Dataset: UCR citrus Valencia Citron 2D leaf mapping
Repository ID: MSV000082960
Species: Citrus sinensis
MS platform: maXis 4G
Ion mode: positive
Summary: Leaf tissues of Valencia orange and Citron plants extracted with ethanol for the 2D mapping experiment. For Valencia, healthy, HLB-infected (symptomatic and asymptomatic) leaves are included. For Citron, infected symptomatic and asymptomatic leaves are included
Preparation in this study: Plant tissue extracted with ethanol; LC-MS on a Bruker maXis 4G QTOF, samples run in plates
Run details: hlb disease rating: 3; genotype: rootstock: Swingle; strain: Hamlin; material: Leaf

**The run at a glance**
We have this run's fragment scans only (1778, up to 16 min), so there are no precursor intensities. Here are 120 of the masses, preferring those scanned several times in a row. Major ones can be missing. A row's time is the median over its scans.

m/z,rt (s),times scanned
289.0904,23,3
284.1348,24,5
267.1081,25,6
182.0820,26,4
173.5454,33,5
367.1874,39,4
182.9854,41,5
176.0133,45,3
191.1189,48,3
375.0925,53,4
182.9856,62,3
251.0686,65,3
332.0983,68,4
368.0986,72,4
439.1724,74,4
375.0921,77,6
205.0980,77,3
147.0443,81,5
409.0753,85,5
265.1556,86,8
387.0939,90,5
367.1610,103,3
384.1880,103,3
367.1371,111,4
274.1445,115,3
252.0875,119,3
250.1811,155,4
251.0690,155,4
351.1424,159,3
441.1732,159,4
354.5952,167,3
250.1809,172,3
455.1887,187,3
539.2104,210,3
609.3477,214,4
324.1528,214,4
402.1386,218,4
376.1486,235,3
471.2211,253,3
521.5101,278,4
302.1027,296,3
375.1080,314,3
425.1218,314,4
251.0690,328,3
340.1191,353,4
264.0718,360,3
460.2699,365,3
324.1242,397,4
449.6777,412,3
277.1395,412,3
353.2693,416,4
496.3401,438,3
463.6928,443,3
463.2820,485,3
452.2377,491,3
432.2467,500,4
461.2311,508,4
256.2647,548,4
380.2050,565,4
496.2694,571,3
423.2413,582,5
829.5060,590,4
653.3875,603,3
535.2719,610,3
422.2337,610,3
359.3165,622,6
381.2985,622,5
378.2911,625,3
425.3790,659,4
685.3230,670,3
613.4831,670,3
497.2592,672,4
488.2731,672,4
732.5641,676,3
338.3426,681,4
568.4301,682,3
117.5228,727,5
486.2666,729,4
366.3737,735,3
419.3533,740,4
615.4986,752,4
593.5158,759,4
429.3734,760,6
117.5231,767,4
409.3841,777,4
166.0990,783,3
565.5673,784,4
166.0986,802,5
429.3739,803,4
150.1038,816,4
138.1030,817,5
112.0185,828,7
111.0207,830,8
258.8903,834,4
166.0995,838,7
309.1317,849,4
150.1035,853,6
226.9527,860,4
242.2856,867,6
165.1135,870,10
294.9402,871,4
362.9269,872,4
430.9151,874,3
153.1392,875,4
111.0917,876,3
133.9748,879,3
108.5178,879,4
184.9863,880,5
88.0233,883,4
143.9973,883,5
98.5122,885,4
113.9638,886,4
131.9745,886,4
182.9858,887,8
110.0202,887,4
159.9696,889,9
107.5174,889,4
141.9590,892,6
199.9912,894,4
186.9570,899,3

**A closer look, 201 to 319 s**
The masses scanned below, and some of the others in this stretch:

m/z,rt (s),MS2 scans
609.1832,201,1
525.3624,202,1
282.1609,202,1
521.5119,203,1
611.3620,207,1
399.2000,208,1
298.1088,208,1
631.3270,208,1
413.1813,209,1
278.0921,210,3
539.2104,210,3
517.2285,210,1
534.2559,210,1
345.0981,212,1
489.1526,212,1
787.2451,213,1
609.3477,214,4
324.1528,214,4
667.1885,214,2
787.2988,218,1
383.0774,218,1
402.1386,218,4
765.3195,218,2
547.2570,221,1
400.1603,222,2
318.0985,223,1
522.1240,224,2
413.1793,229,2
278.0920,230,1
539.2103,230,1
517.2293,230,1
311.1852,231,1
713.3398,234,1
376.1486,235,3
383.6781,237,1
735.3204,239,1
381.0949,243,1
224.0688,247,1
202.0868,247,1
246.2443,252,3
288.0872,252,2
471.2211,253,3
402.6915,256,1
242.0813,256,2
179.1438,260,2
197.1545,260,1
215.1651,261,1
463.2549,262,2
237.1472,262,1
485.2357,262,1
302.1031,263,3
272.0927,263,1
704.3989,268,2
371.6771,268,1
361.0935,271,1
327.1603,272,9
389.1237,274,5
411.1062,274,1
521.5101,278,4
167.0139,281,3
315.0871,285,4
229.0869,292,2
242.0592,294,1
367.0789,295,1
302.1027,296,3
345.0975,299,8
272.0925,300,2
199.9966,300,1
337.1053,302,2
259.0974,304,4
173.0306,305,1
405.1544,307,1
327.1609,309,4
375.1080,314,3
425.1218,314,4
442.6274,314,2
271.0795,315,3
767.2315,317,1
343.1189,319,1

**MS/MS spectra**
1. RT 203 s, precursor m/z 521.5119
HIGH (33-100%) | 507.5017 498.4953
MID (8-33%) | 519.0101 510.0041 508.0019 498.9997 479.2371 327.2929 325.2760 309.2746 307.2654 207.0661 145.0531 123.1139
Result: Formula: undetermined. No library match.

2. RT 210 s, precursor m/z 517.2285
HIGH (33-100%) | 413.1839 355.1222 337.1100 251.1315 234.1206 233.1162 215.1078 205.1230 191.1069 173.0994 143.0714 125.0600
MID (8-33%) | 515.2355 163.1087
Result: Formula: undetermined. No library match.

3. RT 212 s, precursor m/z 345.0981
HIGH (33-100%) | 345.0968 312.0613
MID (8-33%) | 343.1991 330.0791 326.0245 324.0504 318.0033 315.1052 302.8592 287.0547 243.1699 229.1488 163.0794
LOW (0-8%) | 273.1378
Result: The ion is C18H17O7+. This scan alone may not settle the call.

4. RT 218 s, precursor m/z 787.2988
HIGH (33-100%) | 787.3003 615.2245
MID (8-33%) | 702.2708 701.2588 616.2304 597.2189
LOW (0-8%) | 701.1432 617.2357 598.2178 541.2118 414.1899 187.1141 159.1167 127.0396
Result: Ion formula probably C34H52NaO19+. Another ion of the same compound would help confirm this. (p = 0.77).
Assigned peaks:
m/z 787.3003 C34H52NaO19+ precursor
m/z 159.1167 C12H15+
m/z 127.0396 C6H7O3+

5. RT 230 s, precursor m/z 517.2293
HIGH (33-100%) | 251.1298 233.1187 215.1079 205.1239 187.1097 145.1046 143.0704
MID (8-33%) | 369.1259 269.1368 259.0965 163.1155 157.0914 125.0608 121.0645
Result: Small ions: 125.0608 C7H9O2+. Formula: undetermined. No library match.

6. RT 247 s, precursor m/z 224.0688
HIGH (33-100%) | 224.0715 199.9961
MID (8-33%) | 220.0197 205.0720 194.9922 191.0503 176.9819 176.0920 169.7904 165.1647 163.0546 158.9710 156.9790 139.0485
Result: Formula: undetermined. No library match.

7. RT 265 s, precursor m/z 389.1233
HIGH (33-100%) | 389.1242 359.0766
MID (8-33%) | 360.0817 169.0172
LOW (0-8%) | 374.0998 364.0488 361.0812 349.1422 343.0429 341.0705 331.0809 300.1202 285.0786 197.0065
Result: C20H21O8+; most likely C20H20O8 as [M+H]+. No structure assigned. (p = 0.98).
Candidates for C20H20O8 [M+H]+, with the chance of each:
UNII-8YB4C23QVN, COc1ccc(-c2cc(=O)c3c(OC)c(OC)c(O)c(OC)c3o2)cc1OC: 0.20
5-Demethylnobiletin, COc1ccc(-c2cc(=O)c3c(O)c(OC)c(OC)c(OC)c3o2)cc1OC: 0.06
something else: 0.74
Assigned peaks:
m/z 389.1242 C20H21O8+ precursor
m/z 359.0766 C18H15O8+ loss of C2H6
m/z 331.0809 C17H15O7+ loss of C3H6O
m/z 197.0065 C8H5O6+ loss of C12H16O2

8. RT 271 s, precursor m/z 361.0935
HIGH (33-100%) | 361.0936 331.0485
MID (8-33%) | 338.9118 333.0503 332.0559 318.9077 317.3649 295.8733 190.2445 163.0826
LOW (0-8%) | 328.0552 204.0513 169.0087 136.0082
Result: The ion is C18H17O8+. This scan alone may not settle the call.

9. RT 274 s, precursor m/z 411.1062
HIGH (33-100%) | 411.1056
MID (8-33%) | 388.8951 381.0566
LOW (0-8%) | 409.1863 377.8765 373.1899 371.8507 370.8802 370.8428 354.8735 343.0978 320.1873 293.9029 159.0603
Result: Appears at about the same time as scan 7, and the two masses fit one molecule, C20H20O8, as [M+H]+ there and [M+Na]+ here. The ion is then C20H20NaO8+.

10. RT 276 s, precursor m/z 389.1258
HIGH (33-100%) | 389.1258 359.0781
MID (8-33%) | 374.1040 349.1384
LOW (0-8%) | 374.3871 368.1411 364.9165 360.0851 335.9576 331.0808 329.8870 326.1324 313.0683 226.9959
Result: C20H21O8+; most likely C20H20O8 as [M+H]+. No structure assigned. This scan alone may not settle the call. (p = 0.79).
Candidates for C20H20O8 [M+H]+, with the chance of each:
4'-hydroxy-3',5,6,7,8-pentamethoxyflavone, COc1cc(-c2cc(=O)c3c(OC)c(OC)c(OC)c(OC)c3o2)ccc1O: 0.15
3'-Demethylnobiletin, COc1ccc(-c2cc(=O)c3c(OC)c(OC)c(OC)c(OC)c3o2)cc1O: 0.09
something else: 0.76
Assigned peaks:
m/z 389.1258 C20H21O8+ precursor
m/z 359.0781 C18H15O8+ loss of C2H6
m/z 331.0808 C17H15O7+ loss of C3H6O
m/z 313.0683 C17H13O6+ loss of C3H8O2

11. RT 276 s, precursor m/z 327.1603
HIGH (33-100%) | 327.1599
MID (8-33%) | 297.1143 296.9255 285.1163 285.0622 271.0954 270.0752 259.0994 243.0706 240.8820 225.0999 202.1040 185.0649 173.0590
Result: The ion is C20H23O4+. This scan alone may not settle the call.

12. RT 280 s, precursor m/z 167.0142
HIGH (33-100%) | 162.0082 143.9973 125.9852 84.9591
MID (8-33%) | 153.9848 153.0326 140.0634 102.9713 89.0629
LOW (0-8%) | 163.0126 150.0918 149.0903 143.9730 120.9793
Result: Reads as inorganic or metal-containing ion. (p = 0.80)

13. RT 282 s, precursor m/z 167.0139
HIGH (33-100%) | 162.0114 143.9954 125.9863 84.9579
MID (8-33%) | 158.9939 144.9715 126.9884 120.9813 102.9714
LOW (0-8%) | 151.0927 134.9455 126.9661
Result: Reads as inorganic or metal-containing ion. (p = 0.80)

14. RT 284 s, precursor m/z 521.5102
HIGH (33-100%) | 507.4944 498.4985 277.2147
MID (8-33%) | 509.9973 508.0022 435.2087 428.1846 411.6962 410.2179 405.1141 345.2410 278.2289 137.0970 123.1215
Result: Small ions: 137.0970 C9H13O+. Formula: undetermined. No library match.

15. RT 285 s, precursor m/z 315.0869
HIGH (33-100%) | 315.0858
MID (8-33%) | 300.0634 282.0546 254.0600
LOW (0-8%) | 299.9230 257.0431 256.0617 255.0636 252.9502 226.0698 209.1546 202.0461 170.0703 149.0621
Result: C17H15O6+; most likely C17H14O6 as [M+H]+. No structure assigned.

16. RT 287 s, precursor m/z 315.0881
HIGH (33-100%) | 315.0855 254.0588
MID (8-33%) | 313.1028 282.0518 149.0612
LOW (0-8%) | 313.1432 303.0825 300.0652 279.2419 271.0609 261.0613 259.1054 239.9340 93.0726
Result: C17H15O6+; most likely C17H14O6 as [M+H]+. No structure assigned.

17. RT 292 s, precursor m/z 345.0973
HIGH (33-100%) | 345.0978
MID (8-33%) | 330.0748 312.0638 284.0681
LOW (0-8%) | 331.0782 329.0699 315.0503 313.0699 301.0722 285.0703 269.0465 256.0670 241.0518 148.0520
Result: C18H17O7+; most likely C18H16O7 as [M+H]+. No structure assigned. (p = 0.99). Class: Flavonoids.
Candidates for C18H16O7 [M+H]+, with the chance of each:
Cirsilineol, COc1cc(-c2cc(=O)c3c(O)c(OC)c(OC)cc3o2)ccc1O: 0.50
Eupatorin, COc1ccc(-c2cc(=O)c3c(O)c(OC)c(OC)cc3o2)cc1O: 0.31
something else: 0.19
Assigned peaks:
m/z 345.0978 C18H17O7+ precursor
m/z 315.0503 C16H11O7+ loss of C2H6
m/z 301.0722 C16H13O6+ loss of C2H4O
m/z 269.0465 C15H9O5+ loss of C3H8O2

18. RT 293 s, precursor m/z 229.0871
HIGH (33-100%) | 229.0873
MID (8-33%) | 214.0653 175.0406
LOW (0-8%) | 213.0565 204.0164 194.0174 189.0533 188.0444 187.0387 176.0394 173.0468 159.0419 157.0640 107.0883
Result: Ion formula probably C14H13O3+.

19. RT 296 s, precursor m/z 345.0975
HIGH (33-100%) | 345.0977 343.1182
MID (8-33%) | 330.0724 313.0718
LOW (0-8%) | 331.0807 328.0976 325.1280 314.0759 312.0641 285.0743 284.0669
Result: The ion is C18H17O7+.

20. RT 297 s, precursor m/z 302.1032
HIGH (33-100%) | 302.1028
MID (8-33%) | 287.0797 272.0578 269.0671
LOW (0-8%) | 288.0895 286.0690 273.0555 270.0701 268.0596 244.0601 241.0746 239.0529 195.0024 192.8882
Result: The ion is C16H16NO5+. This scan alone may not settle the call. (p = 0.96).
Candidates for C16H15NO5 [M+H]+, with the chance of each:
Citrusinine I, COc1cc(O)c2c(=O)c3cccc(O)c3n(C)c2c1OC: 0.09
1,5-dihydroxy-2,3-dimethoxy-10-methyl-9-acridone, COc1cc2c(c(O)c1OC)c(=O)c1cccc(O)c1n2C: 0.05
Citpressine I, COc1cc(O)c2c(=O)c3ccc(O)c(OC)c3n(C)c2c1: 0.04
something else: 0.82
Assigned peaks:
m/z 302.1028 C16H16NO5+ precursor
m/z 286.0690 C15H12NO5+ loss of CH4
m/z 268.0596 C15H10NO4+
m/z 244.0601 C13H10NO4+ loss of C3H6O

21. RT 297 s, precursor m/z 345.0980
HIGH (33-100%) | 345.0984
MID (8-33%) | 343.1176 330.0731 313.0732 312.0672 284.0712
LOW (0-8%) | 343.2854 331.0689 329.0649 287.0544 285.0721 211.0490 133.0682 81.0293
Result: C18H17O7+; most likely C18H16O7 as [M+H]+. No structure assigned.

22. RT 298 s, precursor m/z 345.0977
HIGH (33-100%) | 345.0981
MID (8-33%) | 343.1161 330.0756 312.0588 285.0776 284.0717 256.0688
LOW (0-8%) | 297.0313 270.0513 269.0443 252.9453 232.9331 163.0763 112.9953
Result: Ion formula probably C18H17O7+.

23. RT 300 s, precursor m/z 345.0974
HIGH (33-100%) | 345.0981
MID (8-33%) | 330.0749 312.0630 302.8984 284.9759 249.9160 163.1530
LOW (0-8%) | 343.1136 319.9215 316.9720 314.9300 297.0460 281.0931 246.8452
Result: Ion formula probably C18H17O7+.

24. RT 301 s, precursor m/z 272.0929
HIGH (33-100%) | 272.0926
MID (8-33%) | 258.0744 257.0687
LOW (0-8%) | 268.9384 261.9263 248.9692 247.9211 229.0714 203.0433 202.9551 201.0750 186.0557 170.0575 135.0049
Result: The ion is C15H14NO4+. This scan alone may not settle the call. (p = 0.97).
Assigned peaks:
m/z 272.0926 C15H14NO4+ precursor
m/z 186.0557 C11H8NO2+ loss of C4H6O2

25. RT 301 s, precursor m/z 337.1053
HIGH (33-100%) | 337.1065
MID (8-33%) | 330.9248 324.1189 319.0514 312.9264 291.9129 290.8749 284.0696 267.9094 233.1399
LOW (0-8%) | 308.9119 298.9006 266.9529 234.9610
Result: Ion formula probably C18H18NaO5+. Another ion of the same compound would help confirm this.

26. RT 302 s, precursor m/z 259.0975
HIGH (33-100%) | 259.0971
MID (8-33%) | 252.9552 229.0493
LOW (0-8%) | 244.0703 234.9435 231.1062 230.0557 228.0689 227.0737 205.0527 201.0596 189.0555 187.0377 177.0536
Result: C15H15O4+; most likely C15H14O4 as [M+H]+. No structure assigned.

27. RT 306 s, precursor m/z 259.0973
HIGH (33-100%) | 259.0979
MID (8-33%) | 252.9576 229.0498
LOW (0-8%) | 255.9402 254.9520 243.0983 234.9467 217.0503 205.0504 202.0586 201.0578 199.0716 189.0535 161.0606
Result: Ion formula probably C15H15O4+.

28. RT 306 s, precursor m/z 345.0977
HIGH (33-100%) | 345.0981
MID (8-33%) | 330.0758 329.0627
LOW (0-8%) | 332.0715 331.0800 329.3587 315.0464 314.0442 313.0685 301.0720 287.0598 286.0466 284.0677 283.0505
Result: C18H17O7+; most likely C18H16O7 as [M+H]+. No structure assigned. (p = 0.90). Class: Flavonoids.
Candidates for C18H16O7 [M+H]+, with the chance of each:
Cirsilineol, COc1cc(-c2cc(=O)c3c(O)c(OC)c(OC)cc3o2)ccc1O: 0.07
Eupatorin, COc1ccc(-c2cc(=O)c3c(O)c(OC)c(OC)cc3o2)cc1O: 0.03
something else: 0.90
Assigned peaks:
m/z 345.0981 C18H17O7+ precursor
m/z 329.0627 C17H13O7+ loss of CH4
m/z 313.0685 C17H13O6+ loss of CH4O
m/z 301.0720 C16H13O6+ loss of C2H4O

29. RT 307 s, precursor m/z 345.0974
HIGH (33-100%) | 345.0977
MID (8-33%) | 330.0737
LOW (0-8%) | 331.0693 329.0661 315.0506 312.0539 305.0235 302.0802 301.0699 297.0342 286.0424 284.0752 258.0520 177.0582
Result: Ion formula probably C18H17O7+.

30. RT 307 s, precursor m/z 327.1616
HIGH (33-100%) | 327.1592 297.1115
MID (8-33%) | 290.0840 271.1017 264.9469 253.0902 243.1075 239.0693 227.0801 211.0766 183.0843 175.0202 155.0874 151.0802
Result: Ion formula probably C20H23O4+. This scan alone may not settle the call.

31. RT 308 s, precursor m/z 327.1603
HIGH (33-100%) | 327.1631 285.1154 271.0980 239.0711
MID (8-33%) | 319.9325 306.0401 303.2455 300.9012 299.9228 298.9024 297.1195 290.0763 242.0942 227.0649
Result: Neutral losses: C4H8 to 271.0980. Formula: undetermined. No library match.

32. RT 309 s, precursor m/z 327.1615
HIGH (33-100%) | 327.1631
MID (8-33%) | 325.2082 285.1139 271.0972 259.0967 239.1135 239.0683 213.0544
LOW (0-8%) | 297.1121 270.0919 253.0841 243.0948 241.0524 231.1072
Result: Neutral losses: C3H6 to 285.1139, C4H8 to 271.0972, C5H8 to 259.0967. Candidate ion formulas, none certain: C20H23O4+ 0.09. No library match.

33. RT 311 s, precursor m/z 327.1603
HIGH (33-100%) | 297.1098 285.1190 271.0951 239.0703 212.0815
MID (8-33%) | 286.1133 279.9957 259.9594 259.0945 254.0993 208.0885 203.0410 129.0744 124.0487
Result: Candidate ion formulas, none certain: C20H23O4+ 0.60. Assuming C20H23O4+: peaks explained: 297.1098 C18H17O4+, 271.0951 C16H15O4+, 259.0945 C15H15O4+, 239.0703 C15H11O3+. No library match.

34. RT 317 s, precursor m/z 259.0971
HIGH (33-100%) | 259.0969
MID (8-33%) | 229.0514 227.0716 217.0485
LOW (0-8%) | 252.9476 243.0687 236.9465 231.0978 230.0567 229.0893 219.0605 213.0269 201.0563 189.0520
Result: C15H15O4+; most likely C15H14O4 as [M+H]+. No structure assigned.

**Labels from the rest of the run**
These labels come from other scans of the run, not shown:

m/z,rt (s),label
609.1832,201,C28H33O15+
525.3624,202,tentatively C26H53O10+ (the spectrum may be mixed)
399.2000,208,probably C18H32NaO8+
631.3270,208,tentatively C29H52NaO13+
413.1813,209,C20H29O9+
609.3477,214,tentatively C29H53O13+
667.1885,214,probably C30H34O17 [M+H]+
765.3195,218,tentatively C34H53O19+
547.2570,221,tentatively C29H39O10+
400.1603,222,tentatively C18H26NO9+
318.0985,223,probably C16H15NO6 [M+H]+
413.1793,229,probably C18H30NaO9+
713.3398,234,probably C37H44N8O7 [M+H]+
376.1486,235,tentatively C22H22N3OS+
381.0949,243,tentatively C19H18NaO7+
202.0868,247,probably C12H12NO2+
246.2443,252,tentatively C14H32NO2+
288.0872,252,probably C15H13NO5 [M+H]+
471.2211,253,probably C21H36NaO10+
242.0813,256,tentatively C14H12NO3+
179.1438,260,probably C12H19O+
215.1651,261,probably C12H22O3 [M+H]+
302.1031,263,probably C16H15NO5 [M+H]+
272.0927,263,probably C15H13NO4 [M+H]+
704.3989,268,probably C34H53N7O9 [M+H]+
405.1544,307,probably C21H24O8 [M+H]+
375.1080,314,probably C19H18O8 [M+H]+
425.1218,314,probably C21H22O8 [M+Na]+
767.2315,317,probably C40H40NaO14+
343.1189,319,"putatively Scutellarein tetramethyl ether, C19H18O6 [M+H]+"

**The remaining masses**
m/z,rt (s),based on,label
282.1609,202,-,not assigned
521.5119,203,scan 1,not assigned
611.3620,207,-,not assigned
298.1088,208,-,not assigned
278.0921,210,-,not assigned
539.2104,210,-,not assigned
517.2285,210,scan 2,not assigned
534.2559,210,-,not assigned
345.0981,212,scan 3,probably C18H17O7+
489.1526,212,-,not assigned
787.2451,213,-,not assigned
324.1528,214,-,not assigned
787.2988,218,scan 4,tentatively C34H52NaO19+
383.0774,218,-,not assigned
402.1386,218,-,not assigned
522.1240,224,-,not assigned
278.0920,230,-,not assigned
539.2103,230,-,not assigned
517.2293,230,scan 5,not assigned
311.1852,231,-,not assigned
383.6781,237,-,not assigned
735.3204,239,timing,probably [M+Na]+ of the molecule that gives 713.3398 (C37H44N8O7)
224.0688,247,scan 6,not assigned
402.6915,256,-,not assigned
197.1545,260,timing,probably [M+H-H2O]+ of the molecule that gives 215.1651 (C12H22O3)
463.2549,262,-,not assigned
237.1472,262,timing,probably [M+Na]+ of the molecule that gives 215.1651 (C12H22O3)
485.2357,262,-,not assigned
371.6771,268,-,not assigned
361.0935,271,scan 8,probably C18H17O8+
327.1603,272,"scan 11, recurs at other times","probably C20H23O4+ (perhaps background, or a peak's tail)"
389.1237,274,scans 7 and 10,probably C20H20O8 [M+H]+
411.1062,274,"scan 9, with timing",probably [M+Na]+ of the molecule that gives 389.1237 (C20H20O8)
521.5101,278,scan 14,not assigned
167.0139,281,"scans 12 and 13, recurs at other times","probably an inorganic or metal-containing ion (perhaps background, or a peak's tail)"
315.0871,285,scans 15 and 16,probably C17H14O6 [M+H]+
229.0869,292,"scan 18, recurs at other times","tentatively C14H13O3+ (perhaps background, or a peak's tail)"
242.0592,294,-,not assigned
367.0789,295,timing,probably [M+Na]+ of the molecule that gives 345.0975 (C18H16O7)
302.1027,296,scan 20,probably C16H16NO5+
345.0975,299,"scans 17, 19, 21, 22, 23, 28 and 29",probably C18H16O7 [M+H]+
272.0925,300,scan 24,probably C15H14NO4+
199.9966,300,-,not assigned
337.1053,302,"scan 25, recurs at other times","tentatively C18H18NaO5+ (perhaps background, or a peak's tail)"
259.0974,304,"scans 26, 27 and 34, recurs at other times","probably C15H14O4 [M+H]+ (perhaps background, or a peak's tail)"
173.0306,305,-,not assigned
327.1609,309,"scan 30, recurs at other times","tentatively C20H23O4+ (perhaps background, or a peak's tail)"
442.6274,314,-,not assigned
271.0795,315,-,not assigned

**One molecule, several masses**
- At 234 s, 2 masses probably come from one molecule, C37H44N8O7: 713.3398 [M+H]+ and 735.3204 [M+Na]+.
- At 261 s, 3 masses probably come from one molecule, C12H22O3: 215.1651 [M+H]+, 237.1472 [M+Na]+ and 197.1545 [M+H-H2O]+.
- At 274 s, 2 masses probably come from one molecule, C20H20O8: 389.1237 [M+H]+ and 411.1062 [M+Na]+.
- At 299 s, 2 masses probably come from one molecule, C18H16O7: 345.0975 [M+H]+ and 367.0789 [M+Na]+.